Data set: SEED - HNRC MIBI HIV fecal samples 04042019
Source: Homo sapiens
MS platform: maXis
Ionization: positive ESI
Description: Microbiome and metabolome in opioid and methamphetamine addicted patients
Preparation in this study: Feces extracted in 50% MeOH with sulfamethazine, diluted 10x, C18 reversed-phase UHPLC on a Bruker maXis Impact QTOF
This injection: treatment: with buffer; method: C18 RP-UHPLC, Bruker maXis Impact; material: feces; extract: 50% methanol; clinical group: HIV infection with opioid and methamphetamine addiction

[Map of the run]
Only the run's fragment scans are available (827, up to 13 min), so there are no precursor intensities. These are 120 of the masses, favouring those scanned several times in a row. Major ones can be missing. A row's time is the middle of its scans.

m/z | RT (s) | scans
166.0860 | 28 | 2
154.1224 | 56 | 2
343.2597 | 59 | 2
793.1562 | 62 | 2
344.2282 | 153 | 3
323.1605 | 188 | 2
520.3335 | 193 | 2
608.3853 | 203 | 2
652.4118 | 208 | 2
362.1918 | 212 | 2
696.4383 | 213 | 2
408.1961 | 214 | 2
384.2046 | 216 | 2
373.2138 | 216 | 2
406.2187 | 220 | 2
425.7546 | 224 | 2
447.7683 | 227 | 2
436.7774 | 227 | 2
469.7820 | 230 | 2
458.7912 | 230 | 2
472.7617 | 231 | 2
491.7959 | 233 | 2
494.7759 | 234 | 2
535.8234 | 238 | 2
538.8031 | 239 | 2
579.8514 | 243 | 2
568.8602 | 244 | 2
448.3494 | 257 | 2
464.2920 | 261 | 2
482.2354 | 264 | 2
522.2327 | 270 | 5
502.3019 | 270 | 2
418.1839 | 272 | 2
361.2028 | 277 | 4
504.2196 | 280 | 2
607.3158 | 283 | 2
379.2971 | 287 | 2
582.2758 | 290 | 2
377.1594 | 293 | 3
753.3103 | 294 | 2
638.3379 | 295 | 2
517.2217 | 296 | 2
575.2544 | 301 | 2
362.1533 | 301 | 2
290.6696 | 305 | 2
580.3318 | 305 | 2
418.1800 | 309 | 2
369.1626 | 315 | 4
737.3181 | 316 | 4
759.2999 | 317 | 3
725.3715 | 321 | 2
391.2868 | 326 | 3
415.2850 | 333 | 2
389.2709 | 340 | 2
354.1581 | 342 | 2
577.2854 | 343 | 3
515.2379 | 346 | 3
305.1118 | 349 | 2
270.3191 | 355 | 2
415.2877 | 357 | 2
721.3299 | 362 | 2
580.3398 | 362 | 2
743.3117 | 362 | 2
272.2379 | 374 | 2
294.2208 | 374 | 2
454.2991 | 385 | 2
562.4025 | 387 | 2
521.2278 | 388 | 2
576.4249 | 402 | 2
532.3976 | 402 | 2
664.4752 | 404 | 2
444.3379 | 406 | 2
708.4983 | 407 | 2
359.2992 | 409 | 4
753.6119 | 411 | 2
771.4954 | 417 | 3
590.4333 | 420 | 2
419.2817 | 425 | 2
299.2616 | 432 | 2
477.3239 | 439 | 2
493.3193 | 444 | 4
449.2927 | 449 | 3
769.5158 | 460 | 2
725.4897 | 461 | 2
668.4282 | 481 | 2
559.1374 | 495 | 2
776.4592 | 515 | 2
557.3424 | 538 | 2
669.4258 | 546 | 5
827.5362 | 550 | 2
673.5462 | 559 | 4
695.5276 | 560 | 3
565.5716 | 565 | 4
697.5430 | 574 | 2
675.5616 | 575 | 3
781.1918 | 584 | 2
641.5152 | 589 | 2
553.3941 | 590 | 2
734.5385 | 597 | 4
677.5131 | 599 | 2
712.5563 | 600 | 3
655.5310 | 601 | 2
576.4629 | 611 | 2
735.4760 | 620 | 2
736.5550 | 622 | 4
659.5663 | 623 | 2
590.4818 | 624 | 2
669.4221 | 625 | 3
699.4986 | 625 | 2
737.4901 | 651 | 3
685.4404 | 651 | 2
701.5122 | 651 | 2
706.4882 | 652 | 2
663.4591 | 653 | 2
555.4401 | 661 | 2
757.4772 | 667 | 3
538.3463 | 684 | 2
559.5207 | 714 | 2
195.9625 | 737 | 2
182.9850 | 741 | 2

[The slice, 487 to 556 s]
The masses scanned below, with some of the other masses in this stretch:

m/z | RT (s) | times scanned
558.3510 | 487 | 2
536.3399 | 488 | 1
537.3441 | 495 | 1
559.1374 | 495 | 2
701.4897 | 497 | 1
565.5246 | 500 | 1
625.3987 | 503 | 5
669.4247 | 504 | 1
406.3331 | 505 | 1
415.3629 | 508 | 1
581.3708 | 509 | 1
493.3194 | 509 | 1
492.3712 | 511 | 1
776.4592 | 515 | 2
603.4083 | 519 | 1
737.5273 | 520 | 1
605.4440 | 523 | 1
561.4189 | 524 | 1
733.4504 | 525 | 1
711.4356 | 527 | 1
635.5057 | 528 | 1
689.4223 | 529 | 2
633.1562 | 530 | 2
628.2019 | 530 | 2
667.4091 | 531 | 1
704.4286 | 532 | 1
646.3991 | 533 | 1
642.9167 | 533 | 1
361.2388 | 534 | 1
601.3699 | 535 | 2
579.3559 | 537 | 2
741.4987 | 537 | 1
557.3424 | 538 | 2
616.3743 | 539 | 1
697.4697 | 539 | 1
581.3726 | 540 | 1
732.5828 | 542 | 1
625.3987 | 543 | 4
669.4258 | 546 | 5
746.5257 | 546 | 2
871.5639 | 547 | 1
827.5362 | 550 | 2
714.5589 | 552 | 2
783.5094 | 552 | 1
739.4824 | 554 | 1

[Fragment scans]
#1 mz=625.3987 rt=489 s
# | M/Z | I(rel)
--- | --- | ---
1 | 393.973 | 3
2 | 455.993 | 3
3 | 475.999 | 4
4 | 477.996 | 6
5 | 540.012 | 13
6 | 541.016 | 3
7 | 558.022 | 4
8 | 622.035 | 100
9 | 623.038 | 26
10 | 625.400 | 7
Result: Ion formula probably C32H58NaO10+. Another ion of the same compound would help confirm this. Much of the strong signal is not assigned to this ion.

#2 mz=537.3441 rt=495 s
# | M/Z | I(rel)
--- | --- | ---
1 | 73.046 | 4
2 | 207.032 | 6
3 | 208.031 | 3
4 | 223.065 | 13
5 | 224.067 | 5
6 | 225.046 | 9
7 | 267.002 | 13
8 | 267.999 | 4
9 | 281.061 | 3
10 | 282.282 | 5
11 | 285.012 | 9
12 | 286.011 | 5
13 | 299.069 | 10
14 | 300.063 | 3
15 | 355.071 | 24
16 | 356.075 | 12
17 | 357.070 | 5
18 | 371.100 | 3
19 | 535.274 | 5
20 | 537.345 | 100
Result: Reads as siloxane background ion.

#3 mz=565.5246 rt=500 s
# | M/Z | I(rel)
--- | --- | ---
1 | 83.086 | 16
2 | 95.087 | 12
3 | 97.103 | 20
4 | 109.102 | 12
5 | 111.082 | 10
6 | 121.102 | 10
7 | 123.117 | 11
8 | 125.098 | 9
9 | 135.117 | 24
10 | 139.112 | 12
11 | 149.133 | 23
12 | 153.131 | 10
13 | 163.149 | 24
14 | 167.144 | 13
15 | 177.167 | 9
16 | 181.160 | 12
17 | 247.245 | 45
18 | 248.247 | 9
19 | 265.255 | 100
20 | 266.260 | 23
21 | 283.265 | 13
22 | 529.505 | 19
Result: Ion formula C36H69O4+; adduct and structure open.

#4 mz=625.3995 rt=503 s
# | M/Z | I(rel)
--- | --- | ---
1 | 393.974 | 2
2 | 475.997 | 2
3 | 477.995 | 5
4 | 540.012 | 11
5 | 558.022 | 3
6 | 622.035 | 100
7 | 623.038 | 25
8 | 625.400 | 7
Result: Ion formula probably C32H58NaO10+. Another ion of the same compound would help confirm this. Much of the strong signal is not assigned to this ion.

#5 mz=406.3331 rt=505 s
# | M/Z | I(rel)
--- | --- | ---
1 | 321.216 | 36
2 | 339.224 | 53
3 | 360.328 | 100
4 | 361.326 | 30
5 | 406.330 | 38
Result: Ion formula probably C25H44NO3+.

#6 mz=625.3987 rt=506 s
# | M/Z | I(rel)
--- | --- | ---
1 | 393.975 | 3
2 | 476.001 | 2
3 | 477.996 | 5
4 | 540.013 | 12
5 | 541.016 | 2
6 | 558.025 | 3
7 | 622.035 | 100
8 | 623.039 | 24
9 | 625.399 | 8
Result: Ion formula probably C32H58NaO10+. Another ion of the same compound would help confirm this. Much of the strong signal is not assigned to this ion.

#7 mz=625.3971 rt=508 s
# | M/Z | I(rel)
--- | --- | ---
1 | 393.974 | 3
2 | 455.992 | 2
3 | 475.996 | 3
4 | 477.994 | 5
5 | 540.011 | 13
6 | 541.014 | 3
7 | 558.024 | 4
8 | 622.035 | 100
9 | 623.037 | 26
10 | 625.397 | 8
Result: Ion formula probably C32H58NaO10+. Another ion of the same compound would help confirm this. Much of the strong signal is not assigned to this ion.

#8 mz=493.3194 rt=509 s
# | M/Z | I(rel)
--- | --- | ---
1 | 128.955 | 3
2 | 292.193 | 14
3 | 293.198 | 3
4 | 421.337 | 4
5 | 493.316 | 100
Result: Ion formula probably C26H46NaO7+. Another ion of the same compound would help confirm this.

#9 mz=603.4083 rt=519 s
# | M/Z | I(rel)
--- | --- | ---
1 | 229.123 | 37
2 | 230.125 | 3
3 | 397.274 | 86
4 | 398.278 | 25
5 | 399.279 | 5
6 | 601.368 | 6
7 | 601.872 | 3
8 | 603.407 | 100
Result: Ion formula probably C37H56NaO5+.
Peaks:
  603.407: C37H56NaO5+ precursor
  229.123: C15H17O2+

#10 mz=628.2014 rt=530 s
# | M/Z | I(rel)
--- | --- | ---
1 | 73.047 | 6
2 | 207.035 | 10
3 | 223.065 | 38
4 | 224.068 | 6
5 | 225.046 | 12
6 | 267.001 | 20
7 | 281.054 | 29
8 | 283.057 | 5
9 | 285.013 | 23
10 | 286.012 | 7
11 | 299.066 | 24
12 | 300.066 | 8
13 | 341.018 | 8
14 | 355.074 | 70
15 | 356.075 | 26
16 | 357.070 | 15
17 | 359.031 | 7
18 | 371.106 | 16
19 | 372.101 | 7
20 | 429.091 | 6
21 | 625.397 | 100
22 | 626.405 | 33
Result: Reads as siloxane background ion. This scan alone may not settle the call.

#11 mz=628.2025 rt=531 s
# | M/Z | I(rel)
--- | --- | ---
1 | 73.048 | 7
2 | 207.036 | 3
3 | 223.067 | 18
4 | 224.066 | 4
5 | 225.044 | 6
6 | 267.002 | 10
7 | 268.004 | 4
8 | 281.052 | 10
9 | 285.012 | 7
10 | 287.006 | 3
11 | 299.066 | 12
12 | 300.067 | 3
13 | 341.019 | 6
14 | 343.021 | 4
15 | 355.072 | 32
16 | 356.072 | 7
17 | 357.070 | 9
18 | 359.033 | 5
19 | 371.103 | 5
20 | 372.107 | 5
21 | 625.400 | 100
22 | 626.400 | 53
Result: Reads as siloxane background ion. This scan alone may not settle the call.

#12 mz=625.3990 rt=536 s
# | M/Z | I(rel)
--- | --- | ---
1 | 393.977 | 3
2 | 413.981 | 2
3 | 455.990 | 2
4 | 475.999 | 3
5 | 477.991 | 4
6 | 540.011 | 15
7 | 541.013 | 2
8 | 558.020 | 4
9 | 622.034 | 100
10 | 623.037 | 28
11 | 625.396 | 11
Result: Ion formula probably C32H58NaO10+. Another ion of the same compound would help confirm this. Much of the strong signal is not assigned to this ion.

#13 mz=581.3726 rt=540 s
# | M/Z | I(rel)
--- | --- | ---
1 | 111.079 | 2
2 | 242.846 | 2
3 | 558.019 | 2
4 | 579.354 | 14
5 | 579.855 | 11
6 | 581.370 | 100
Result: Ion formula probably C30H54NaO9+. Another ion of the same compound would help confirm this.

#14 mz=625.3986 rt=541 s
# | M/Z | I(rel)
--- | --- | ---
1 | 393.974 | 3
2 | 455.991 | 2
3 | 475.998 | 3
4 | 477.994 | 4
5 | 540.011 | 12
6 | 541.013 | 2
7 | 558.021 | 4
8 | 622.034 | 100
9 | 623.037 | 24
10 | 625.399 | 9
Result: Ion formula probably C32H58NaO10+. Another ion of the same compound would help confirm this. Much of the strong signal is not assigned to this ion.

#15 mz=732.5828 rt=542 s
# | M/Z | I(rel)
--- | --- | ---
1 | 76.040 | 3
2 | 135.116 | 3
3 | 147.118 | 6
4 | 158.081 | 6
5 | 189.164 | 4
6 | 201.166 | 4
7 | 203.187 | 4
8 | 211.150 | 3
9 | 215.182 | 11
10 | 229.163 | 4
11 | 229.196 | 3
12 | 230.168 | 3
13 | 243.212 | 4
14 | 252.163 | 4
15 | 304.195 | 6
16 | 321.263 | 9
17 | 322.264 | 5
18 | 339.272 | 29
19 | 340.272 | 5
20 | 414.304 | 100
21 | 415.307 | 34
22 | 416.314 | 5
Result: Likely formula C44H77NO7 ([M+H]+, ion C44H78NO7+). This scan alone may not settle the call.
Peaks:
  416.314: C26H42NO3+
  414.304: C26H40NO3+
  321.263: C17H37O5+
  158.081: C7H12NO3+
  147.118: C11H15+
Structure candidates for C44H77NO7 [M+H]+, most likely first:
  CCCCCCC(O)CCCCCCCCCCC(=O)OC1CCC2(C)C(CCC3C2CC(O)C2(C)C(C(C)CCC(=O)NCC(=O)O)CCC32)C1 (in silico), p=12%
  other, p=88%

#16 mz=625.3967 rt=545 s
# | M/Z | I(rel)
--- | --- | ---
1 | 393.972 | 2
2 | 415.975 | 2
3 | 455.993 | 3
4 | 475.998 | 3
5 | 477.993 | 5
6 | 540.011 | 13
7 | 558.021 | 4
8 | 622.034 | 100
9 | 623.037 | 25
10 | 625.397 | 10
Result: Ion formula probably C32H58NaO10+. Another ion of the same compound would help confirm this. Much of the strong signal is not assigned to this ion.

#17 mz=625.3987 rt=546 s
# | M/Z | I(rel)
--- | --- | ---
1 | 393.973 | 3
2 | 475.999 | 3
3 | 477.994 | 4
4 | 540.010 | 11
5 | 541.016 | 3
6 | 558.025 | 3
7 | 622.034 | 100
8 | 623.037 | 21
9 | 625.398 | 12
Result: Ion formula probably C32H58NaO10+. Another ion of the same compound would help confirm this. Much of the strong signal is not assigned to this ion.

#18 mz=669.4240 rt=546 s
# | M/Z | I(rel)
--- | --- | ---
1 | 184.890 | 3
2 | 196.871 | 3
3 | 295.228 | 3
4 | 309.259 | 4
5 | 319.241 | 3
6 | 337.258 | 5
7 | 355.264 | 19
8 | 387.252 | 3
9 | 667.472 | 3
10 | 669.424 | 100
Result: Likely formula C34H62O11 ([M+Na]+, ion C34H62NaO11+). Another ion of the same compound would help confirm this.
Peaks:
  669.424: C34H62NaO11+ precursor
  387.252: C22H36NaO4+
  355.264: C24H35O2+
  337.258: C17H37O6+
  309.259: C23H33+
  295.228: C18H31O3+

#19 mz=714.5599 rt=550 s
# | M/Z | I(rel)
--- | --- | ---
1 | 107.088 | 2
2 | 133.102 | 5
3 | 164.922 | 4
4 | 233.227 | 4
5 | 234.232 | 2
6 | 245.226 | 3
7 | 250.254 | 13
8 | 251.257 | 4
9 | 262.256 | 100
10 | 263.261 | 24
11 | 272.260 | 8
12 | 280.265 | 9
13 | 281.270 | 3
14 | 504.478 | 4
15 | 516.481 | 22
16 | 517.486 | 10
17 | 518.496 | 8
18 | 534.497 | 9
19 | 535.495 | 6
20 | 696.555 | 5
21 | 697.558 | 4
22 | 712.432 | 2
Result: Ion formula C40H76NO9+; adduct and structure open.

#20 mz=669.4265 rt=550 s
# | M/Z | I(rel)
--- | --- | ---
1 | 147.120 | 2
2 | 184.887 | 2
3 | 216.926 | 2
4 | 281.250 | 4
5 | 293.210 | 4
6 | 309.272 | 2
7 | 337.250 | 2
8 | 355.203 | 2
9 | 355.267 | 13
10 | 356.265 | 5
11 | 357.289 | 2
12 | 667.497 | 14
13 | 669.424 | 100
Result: Ion formula probably C34H62NaO11+. Another ion of the same compound would help confirm this.

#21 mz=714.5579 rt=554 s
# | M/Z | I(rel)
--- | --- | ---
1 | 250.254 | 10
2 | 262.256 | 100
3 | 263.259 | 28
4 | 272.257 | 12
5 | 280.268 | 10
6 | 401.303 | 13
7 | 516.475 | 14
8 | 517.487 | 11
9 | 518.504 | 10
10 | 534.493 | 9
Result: Ion formula C40H76NO9+; adduct and structure open.

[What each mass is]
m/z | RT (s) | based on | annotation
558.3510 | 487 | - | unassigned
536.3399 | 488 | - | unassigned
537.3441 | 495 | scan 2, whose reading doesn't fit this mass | unassigned
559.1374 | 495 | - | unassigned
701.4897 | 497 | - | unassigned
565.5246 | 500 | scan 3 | probably C36H69O4+
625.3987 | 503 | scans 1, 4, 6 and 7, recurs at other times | tentatively C32H58NaO10+ (the spectrum may be mixed) (perhaps background, or a peak's tail)
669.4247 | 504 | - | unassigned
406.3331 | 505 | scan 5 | tentatively C25H44NO3+
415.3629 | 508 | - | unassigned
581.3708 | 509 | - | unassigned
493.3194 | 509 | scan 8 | tentatively C26H46NaO7+
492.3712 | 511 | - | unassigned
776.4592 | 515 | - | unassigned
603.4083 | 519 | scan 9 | tentatively C37H56NaO5+
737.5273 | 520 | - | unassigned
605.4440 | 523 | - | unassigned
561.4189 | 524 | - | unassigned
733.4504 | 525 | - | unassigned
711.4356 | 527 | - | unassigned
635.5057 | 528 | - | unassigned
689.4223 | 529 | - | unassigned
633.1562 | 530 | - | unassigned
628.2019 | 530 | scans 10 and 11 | probably a siloxane background ion
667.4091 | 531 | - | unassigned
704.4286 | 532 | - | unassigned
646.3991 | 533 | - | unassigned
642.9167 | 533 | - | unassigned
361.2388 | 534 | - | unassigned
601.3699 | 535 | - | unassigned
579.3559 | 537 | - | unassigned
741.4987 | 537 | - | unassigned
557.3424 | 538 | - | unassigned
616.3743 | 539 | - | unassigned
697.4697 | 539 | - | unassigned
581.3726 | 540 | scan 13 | tentatively C30H54NaO9+
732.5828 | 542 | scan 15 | probably C44H77NO7 [M+H]+
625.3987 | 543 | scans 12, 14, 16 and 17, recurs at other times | tentatively C32H58NaO10+ (the spectrum may be mixed) (perhaps background, or a peak's tail)
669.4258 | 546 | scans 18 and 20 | probably C34H62O11 [M+Na]+
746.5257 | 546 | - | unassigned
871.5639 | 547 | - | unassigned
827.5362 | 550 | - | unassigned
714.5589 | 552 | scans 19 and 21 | probably C40H76NO9+
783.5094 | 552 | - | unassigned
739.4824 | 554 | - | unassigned